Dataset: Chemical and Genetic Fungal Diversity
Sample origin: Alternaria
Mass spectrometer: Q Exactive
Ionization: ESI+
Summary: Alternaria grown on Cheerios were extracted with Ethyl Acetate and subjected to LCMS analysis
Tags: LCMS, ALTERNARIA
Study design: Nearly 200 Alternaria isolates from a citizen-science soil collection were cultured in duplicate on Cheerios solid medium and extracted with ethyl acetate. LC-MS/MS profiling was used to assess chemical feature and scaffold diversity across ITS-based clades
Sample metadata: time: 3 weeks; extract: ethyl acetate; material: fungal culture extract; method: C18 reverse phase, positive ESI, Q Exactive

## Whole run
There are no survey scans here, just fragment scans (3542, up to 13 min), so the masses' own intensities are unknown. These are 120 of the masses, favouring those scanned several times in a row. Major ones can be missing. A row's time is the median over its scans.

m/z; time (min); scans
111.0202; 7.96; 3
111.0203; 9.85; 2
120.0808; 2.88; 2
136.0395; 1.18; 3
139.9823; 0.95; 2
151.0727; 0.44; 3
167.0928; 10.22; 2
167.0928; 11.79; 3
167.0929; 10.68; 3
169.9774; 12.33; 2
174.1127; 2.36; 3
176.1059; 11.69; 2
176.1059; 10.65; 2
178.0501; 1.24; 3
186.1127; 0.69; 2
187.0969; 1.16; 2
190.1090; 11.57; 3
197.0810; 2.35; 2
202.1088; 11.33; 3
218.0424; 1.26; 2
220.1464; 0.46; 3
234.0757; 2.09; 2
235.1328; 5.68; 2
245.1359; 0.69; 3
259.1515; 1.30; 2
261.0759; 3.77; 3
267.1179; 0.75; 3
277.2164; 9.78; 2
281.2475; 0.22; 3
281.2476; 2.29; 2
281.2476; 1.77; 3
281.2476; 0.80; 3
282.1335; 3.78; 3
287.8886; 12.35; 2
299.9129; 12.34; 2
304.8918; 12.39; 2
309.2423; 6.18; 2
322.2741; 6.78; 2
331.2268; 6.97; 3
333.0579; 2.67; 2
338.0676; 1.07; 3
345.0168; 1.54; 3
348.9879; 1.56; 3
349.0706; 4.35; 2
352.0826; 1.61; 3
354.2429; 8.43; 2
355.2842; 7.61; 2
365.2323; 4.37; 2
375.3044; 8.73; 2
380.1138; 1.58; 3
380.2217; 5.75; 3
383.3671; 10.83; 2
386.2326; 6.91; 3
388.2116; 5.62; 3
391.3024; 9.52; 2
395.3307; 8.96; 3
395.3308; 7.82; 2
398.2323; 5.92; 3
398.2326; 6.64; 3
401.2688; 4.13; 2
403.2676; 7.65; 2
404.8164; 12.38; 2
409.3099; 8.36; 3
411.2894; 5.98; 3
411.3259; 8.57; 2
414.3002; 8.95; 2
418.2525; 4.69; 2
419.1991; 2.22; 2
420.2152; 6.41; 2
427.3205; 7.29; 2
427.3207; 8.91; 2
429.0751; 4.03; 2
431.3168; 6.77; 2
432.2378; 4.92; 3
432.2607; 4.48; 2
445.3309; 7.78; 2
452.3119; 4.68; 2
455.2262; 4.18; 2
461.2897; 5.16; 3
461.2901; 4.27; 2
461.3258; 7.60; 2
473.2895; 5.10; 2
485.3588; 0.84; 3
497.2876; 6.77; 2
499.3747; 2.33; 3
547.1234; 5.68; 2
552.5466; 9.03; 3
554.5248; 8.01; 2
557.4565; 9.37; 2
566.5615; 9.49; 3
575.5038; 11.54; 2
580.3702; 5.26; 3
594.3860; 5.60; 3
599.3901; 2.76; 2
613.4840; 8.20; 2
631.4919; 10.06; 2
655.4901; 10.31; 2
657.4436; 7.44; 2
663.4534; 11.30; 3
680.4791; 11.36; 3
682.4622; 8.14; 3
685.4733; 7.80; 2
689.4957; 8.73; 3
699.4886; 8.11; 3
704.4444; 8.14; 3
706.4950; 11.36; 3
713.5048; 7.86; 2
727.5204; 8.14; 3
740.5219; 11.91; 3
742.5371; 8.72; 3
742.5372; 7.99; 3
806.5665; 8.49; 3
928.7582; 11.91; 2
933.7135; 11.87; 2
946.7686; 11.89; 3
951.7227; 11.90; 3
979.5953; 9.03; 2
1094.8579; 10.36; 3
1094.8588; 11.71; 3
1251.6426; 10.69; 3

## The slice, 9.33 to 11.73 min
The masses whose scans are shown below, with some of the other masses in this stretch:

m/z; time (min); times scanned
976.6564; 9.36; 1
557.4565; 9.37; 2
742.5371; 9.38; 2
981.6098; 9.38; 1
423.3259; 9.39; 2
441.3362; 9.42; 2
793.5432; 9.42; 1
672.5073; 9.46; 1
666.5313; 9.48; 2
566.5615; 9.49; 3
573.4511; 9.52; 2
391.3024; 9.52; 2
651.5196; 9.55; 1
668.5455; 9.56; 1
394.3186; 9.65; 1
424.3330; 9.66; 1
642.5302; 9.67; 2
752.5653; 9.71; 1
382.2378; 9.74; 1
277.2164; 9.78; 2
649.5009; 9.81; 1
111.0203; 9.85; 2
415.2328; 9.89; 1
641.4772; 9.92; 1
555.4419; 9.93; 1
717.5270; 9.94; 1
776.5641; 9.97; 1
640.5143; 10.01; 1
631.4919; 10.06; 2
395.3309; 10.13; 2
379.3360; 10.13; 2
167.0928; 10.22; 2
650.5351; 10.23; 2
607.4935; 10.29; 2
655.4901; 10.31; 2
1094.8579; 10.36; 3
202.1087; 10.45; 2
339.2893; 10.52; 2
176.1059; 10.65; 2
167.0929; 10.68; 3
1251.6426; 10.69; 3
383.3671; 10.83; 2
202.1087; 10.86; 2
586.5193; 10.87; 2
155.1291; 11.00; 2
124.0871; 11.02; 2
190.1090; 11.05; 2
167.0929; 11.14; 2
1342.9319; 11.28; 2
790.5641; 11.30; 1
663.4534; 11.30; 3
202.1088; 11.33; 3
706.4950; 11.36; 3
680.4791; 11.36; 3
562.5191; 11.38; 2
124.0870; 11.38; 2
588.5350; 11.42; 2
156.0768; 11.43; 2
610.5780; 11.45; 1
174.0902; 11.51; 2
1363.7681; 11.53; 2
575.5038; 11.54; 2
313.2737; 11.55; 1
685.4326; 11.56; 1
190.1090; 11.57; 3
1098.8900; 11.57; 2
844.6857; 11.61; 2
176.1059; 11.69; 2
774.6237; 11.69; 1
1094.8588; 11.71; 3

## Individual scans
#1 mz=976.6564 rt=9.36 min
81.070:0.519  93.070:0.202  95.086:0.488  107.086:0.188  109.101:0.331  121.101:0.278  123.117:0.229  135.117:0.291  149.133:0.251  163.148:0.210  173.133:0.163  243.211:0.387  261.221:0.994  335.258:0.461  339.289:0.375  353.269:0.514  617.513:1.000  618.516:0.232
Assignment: Small ions: 173.133 C13H17+, 163.148 C12H19+, 149.133 C11H17+, 135.117 C10H15+, 123.117 C9H15+, 121.101 C9H13+, 109.101 C8H13+, 107.086 C8H11+, 95.086 C7H11+, 93.070 C7H9+, 81.070 C6H9+.

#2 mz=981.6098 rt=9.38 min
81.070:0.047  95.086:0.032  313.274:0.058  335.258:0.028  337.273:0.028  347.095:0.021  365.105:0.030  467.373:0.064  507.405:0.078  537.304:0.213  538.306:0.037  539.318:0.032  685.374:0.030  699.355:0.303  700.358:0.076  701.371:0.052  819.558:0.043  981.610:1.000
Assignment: Precursor loses C6H10O5 to 819.558. Small ions: 95.086 C7H11+, 81.070 C6H9+.

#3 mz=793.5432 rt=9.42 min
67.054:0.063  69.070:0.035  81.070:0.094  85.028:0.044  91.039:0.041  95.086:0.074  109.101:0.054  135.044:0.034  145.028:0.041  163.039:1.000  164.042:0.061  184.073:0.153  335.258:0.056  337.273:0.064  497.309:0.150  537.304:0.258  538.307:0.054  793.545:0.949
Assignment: Ion formula probably C40H82KO12+. Another ion of the same compound would help confirm this.
Peaks:
  793.545: precursor
  537.304: C24H50KO10+
  337.273: C21H37O3+
  335.258: C21H35O3+
  163.039: C9H7O3+
  145.028: C9H5O2+
  109.101: C8H13+
  95.086: C7H11+
  91.039: C3H7O3+
  85.028: C4H5O2+
  81.070: C6H9+
  67.054: C5H7+

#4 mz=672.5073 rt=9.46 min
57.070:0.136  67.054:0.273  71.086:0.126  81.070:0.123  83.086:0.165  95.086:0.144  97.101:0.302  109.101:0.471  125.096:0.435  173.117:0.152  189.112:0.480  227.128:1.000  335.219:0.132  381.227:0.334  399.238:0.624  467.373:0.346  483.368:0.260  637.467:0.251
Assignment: Ion formula probably C37H70NO9+.
Peaks:
  637.467: C37H65O8+ loss of H2O + NH3
  483.368: C28H51O6+
  467.373: C28H51O5+
  399.238: C21H35O7+
  227.128: C12H19O4+
  189.112: C9H17O4+
  173.117: C9H17O3+
  125.096: C8H13O+
  109.101: C8H13+
  97.101: C7H13+
  95.086: C7H11+
  83.086: C6H11+
  81.070: C6H9+
  71.086: C5H11+
  67.054: C5H7+
  57.070: C4H9+

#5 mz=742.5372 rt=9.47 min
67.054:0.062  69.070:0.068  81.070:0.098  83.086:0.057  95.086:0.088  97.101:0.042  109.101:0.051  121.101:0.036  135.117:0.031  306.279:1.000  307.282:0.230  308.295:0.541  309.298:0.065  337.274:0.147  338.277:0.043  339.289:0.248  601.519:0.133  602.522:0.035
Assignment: [M+H]+ of C41H76NO8P; a weak lead is LNAPE 18:1/N-18:2, CCCCCC=CCC=CCCCCCCCC(=O)NCCOP(=O)(O)OCC(O)COC(=O)CCCCCCCC=CCCCCCCCC or something close to it. Class: Glycerophospholipids.
Peaks:
  601.519: C39H69O4+
  339.289: C21H39O3+
  337.274: C21H37O3+
  308.295: C20H38NO+
  306.279: C20H36NO+
  109.101: C8H13+
  97.101: C7H13+
  95.086: C7H11+
  83.086: C6H11+
  81.070: C6H9+
  69.070: C5H9+
  67.054: C5H7+

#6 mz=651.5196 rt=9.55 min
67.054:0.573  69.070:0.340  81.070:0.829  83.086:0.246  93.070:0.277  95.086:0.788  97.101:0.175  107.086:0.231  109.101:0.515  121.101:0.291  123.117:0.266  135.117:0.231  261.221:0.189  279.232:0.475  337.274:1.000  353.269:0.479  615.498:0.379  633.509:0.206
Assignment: Ion formula probably C39H71O7+.
Peaks:
  633.509: C39H69O6+ loss of H2O
  615.498: C39H67O5+ loss of 2 H2O
  353.269: C21H37O4+
  337.274: C21H37O3+
  279.232: C18H31O2+
  261.221: C18H29O+
  135.117: C10H15+
  123.117: C9H15+
  121.101: C9H13+
  109.101: C8H13+
  107.086: C8H11+
  97.101: C7H13+
  95.086: C7H11+
  93.070: C7H9+
  83.086: C6H11+
  81.070: C6H9+
  69.070: C5H9+
  67.054: C5H7+

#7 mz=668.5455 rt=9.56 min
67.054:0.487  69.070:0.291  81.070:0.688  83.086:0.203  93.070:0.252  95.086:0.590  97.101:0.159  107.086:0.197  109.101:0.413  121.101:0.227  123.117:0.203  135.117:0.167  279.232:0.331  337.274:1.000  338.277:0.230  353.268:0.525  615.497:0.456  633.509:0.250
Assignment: Ion formula probably C39H74NO7+.
Peaks:
  633.509: C39H69O6+ loss of H2O + NH3
  615.497: C39H67O5+ loss of 2 H2O + NH3
  353.268: C21H37O4+
  337.274: C21H37O3+
  279.232: C18H31O2+
  135.117: C10H15+
  123.117: C9H15+
  121.101: C9H13+
  109.101: C8H13+
  107.086: C8H11+
  97.101: C7H13+
  95.086: C7H11+
  93.070: C7H9+
  83.086: C6H11+
  81.070: C6H9+
  69.070: C5H9+
  67.054: C5H7+

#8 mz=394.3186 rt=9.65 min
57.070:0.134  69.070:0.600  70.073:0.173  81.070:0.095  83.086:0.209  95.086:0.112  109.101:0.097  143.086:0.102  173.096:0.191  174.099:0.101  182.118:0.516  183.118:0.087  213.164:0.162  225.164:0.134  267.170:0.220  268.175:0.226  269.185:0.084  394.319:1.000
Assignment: Ion formula probably C28H41O+. What was isolated is the M+1 isotope of that ion.

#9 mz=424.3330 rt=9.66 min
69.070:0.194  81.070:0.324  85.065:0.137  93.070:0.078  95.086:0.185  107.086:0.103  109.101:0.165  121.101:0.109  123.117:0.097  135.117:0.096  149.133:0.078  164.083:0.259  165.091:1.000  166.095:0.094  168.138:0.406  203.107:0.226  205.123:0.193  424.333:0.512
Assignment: Small ions: 168.138 C10H18NO+, 165.091 C10H13O2+, 149.133 C11H17+, 135.117 C10H15+, 123.117 C9H15+, 121.101 C9H13+, 109.101 C8H13+, 107.086 C8H11+, 95.086 C7H11+, 93.070 C7H9+, 85.065 C5H9O+, 81.070 C6H9+, 69.070 C5H9+.

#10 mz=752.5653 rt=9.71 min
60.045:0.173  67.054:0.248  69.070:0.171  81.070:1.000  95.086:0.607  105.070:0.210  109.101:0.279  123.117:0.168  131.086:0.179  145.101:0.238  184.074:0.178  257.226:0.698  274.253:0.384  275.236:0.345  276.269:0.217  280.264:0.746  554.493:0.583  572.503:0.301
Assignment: Probably HexCer 37:4;O3, C43H77NO9, as [M+H]+.
Peaks:
  572.503: C37H66NO3+
  554.493: C37H64NO2+
  280.264: C18H34NO+
  276.269: C19H34N+
  274.253: C19H32N+
  257.226: C19H29+
  145.101: C11H13+
  131.086: C10H11+
  123.117: C9H15+
  109.101: C8H13+
  105.070: C8H9+
  95.086: C7H11+
  81.070: C6H9+
  69.070: C5H9+
  67.054: C5H7+
  60.045: C2H6NO+

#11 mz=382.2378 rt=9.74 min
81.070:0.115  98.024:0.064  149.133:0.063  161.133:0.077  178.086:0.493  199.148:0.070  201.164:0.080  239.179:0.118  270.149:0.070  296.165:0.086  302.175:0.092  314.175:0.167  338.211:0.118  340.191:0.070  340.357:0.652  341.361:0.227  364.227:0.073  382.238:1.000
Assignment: Ion formula probably C24H32NO3+.
Peaks:
  382.238: precursor
  364.227: C24H30NO2+ loss of H2O
  340.191: C21H26NO3+ loss of C3H6
  338.211: C22H28NO2+ loss of C2H4O
  314.175: C19H24NO3+ loss of C5H8
  302.175: C18H24NO3+ loss of C6H8
  296.165: C19H22NO2+ loss of C5H10O
  270.149: C17H20NO2+
  239.179: C18H23+
  201.164: C15H21+
  199.148: C15H19+
  178.086: C10H12NO2+
  161.133: C12H17+
  149.133: C11H17+
  98.024: C4H4NO2+
  81.070: C6H9+

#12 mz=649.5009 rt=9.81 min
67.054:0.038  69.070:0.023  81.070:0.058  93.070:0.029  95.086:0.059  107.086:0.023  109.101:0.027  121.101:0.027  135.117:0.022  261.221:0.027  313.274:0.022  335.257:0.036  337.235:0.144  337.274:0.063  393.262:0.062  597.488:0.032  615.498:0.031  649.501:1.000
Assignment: Small ions: 135.117 C10H15+, 121.101 C9H13+, 109.101 C8H13+, 107.086 C8H11+, 95.086 C7H11+, 93.070 C7H9+, 81.070 C6H9+, 69.070 C5H9+, 67.054 C5H7+. Ranked ion formulas (unconfirmed): C37H70NaO7+ 0.10.

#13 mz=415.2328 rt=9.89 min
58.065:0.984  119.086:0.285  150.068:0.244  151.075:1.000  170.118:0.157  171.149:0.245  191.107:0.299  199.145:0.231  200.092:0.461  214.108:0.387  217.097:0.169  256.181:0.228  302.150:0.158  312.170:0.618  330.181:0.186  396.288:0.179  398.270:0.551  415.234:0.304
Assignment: [M+H]+ of C22H30N4O4; a weak lead is Tentoxin, CC(C)CC1NC(=O)C(C)N(C)C(=O)CNC(=O)C(=Cc2ccccc2)N(C)C1=O or something close to it. Class: Carboxylic acids and derivatives.
Peaks:
  415.234: precursor
  330.181: C18H24N3O3+ loss of C4H7NO
  312.170: C18H22N3O2+
  302.150: C16H20N3O3+
  256.181: C16H22N3+
  217.097: C12H13N2O2+
  214.108: C10H16NO4+
  200.092: C9H14NO4+
  199.145: C10H19N2O2+
  191.107: C12H15O2+
  171.149: C9H19N2O+
  170.118: C9H16NO2+
  151.075: C9H11O2+
  150.068: C9H10O2+•
  119.086: C9H11+
  58.065: C3H8N+

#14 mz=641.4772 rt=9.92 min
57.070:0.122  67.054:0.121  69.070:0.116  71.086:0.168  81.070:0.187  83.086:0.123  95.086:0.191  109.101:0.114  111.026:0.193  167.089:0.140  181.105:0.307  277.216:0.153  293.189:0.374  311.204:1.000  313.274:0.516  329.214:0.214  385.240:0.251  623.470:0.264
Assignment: Ion formula probably C40H65O6+. This scan alone may not settle the call.

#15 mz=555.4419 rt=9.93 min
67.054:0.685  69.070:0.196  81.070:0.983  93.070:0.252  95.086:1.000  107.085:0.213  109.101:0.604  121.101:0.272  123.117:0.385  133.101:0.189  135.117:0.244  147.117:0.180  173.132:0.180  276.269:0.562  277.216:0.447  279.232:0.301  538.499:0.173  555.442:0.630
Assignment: Ranked ion formulas (unconfirmed): C36H59O4+ 0.89. Assuming C36H59O4+: fragment formulas: 279.232 C18H31O2+, 277.216 C18H29O2+, 173.132 C13H17+, 147.117 C11H15+, 135.117 C10H15+, 133.101 C10H13+, 123.117 C9H15+, 121.101 C9H13+, 109.101 C8H13+, 107.085 C8H11+, 95.086 C7H11+, 93.070 C7H9+, 81.070 C6H9+, 69.070 C5H9+, 67.054 C5H7+.

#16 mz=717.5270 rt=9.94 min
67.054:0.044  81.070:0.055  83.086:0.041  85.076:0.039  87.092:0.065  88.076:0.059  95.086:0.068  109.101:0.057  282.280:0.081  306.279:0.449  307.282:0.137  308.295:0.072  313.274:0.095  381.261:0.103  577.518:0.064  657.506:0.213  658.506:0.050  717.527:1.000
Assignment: Tentatively the lipid PE 34:2 (C39H74NO8P, [M+H]+). What was isolated is the M+1 isotope of that ion.

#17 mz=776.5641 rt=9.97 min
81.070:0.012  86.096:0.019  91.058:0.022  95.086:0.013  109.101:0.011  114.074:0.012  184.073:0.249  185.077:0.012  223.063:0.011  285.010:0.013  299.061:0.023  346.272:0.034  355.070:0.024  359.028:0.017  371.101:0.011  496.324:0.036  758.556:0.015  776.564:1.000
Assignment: Small ions: 95.086 C7H11+, 86.096 C5H12N+.

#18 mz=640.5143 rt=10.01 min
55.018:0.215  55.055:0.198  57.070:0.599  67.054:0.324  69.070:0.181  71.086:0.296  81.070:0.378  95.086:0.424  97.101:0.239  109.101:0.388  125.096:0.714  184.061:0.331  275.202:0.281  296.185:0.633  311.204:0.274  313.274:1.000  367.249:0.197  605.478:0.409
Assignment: Ion formula probably C37H70NO7+.
Peaks:
  605.478: C37H65O6+ loss of H2O + NH3
  367.249: C21H35O5+
  313.274: C19H37O3+
  296.185: C16H26NO4+
  184.061: C8H10NO4+
  125.096: C8H13O+
  109.101: C8H13+
  97.101: C7H13+
  95.086: C7H11+
  81.070: C6H9+
  71.086: C5H11+
  69.070: C5H9+
  67.054: C5H7+
  57.070: C4H9+
  55.055: C4H7+
  55.018: C3H3O+

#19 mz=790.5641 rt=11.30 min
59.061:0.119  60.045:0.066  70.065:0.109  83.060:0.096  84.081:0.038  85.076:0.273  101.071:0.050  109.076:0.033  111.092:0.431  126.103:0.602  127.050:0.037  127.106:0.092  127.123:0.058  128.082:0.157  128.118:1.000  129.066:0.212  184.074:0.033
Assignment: Small ions: 129.066 C5H9N2O2+, 128.118 C6H14N3+, 128.082 C5H10N3O+, 127.123 C7H15N2+, 126.103 C6H12N3+, 111.092 C6H11N2+, 101.071 C4H9N2O+, 85.076 C4H9N2+, 83.060 C4H7N2+, 70.065 C4H8N+, 60.045 C2H6NO+, 59.061 C2H7N2+.

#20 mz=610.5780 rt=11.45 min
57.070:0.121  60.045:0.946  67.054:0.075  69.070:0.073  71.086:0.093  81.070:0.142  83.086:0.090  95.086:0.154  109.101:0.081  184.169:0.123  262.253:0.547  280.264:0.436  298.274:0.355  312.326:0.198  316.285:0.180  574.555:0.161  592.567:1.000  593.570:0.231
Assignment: Tentatively the lipid Cer 38:1;O3 (C38H75NO4, [M+H]+).
Peaks:
  592.567: C38H74NO3+ loss of H2O
  574.555: C38H72NO2+ loss of 2 H2O
  316.285: C18H38NO3+
  312.326: C20H42NO+
  298.274: C18H36NO2+
  280.264: C18H34NO+
  262.253: C18H32N+
  184.169: C11H22NO+
  109.101: C8H13+
  95.086: C7H11+
  83.086: C6H11+
  81.070: C6H9+
  71.086: C5H11+
  69.070: C5H9+
  67.054: C5H7+
  60.045: C2H6NO+
  57.070: C4H9+

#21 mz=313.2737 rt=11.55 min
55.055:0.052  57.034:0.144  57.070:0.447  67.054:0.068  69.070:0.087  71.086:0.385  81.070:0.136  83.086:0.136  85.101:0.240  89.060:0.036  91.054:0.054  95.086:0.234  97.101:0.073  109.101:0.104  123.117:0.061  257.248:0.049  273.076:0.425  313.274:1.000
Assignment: Probably MG 16:0, C19H38O4, as [M+H-H2O]+.
Peaks:
  313.274: precursor
  257.248: C16H33O2+ loss of C3H4O
  123.117: C9H15+
  109.101: C8H13+
  97.101: C7H13+
  95.086: C7H11+
  91.054: C7H7+
  85.101: C6H13+
  83.086: C6H11+
  81.070: C6H9+
  71.086: C5H11+
  69.070: C5H9+
  67.054: C5H7+
  57.070: C4H9+
  57.034: C3H5O+
  55.055: C4H7+

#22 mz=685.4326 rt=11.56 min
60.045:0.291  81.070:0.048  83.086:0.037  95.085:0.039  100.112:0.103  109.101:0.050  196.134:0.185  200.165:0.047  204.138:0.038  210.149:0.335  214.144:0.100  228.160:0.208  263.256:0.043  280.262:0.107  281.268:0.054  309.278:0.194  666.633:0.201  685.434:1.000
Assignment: Ion formula probably C42H63NaO4P+. Another ion of the same compound would help confirm this.

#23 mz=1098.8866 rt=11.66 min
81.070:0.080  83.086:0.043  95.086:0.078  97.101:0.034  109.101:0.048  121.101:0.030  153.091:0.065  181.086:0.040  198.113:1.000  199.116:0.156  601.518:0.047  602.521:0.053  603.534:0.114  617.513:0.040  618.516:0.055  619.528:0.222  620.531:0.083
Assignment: Small ions: 95.086 C7H11+, 81.070 C6H9+.

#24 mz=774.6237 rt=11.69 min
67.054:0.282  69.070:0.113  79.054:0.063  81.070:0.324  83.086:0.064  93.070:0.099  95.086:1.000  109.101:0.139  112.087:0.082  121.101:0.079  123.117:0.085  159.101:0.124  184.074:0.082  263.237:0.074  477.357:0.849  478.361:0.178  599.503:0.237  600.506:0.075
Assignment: Ion C47H84NO7+, likely [M+NH4]+ of C47H80O7; structure open.
Peaks:
  599.503: C39H67O4+
  477.357: C29H49O5+
  263.237: C18H31O+
  159.101: C8H15O3+
  123.117: C9H15+
  121.101: C9H13+
  109.101: C8H13+
  95.086: C7H11+
  93.070: C7H9+
  83.086: C6H11+
  81.070: C6H9+
  79.054: C6H7+
  69.070: C5H9+
  67.054: C5H7+

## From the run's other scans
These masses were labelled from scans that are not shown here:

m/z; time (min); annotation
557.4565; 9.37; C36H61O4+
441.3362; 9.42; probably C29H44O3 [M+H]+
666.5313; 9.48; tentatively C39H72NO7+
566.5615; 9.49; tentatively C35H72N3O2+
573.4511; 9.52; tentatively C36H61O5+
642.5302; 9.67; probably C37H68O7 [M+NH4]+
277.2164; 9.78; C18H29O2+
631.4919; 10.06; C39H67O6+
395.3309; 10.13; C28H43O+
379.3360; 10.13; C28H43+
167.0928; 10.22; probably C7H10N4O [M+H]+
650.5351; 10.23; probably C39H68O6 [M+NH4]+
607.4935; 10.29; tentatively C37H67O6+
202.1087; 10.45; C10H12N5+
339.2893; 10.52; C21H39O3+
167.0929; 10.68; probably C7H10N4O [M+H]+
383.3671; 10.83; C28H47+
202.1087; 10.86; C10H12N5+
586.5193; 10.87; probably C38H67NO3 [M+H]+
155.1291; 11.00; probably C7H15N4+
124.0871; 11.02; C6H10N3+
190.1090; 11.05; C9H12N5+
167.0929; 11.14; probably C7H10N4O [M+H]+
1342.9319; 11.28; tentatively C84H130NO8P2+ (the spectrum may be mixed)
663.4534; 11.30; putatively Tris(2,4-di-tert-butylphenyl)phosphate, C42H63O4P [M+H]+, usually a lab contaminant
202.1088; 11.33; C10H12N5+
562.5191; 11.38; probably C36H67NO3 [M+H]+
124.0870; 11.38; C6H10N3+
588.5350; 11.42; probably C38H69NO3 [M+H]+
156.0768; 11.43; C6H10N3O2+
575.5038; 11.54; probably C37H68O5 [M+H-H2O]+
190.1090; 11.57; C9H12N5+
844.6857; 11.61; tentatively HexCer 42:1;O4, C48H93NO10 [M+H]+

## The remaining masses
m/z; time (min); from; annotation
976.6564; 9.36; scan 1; not assigned
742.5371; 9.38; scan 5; tentatively LNAPE 18:1/N-18:2 or an isomer, C41H76NO8P [M+H]+
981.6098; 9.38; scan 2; not assigned
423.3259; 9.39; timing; probably [M+H-H2O]+ of the molecule that gives 441.3362 (C29H44O3)
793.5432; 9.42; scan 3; tentatively C40H82KO12+
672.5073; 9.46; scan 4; tentatively C37H70NO9+
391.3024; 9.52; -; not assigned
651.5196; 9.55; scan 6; tentatively C39H71O7+
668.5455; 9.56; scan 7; tentatively C39H74NO7+
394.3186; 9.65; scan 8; perhaps an isotope peak of C28H41O+
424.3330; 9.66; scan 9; not assigned
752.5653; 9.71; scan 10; likely HexCer 37:4;O3, C43H77NO9 [M+H]+
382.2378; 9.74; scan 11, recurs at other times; tentatively C24H32NO3+ (perhaps background, or a peak's tail)
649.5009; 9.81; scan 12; not assigned
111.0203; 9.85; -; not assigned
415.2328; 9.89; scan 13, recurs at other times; tentatively Tentoxin or an isomer, C22H30N4O4 [M+H]+ (perhaps background, or a peak's tail)
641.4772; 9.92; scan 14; tentatively C40H65O6+
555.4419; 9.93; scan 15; not assigned
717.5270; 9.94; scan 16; perhaps an isotope peak of C39H75NO8P+
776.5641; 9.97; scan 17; not assigned
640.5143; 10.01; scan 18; tentatively C37H70NO7+
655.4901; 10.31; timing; probably [M+Na]+ of the molecule that gives 650.5351 (C39H68O6)
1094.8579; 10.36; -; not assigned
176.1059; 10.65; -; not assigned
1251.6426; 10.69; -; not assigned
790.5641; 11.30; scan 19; not assigned
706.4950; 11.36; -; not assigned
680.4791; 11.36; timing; probably [M+NH4]+ of the molecule that gives 663.4534 (putatively Tris(2,4-di-tert-butylphenyl)phosphate), usually a lab contaminant
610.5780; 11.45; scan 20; tentatively Cer 38:1;O3, C38H75NO4 [M+H]+
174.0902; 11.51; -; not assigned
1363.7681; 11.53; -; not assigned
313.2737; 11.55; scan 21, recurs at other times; likely MG 16:0, C19H38O4 [M+H-H2O]+ (perhaps background, or a peak's tail)
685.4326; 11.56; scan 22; tentatively C42H63NaO4P+
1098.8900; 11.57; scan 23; not assigned
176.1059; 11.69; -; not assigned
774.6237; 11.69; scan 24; probably C47H80O7 [M+NH4]+
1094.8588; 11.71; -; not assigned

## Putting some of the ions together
- At 9.42 min, 2 masses probably come from one molecule, C29H44O3: 441.3362 [M+H]+ and 423.3259 [M+H-H2O]+.
- At 10.23 min, 2 masses probably come from one molecule, C39H68O6: 650.5351 [M+NH4]+ and 655.4901 [M+Na]+.
- At 11.30 min, 2 masses probably come from one molecule, putatively Tris(2,4-di-tert-butylphenyl)phosphate (C42H63O4P), usually a lab contaminant: 663.4534 [M+H]+ and 680.4791 [M+NH4]+.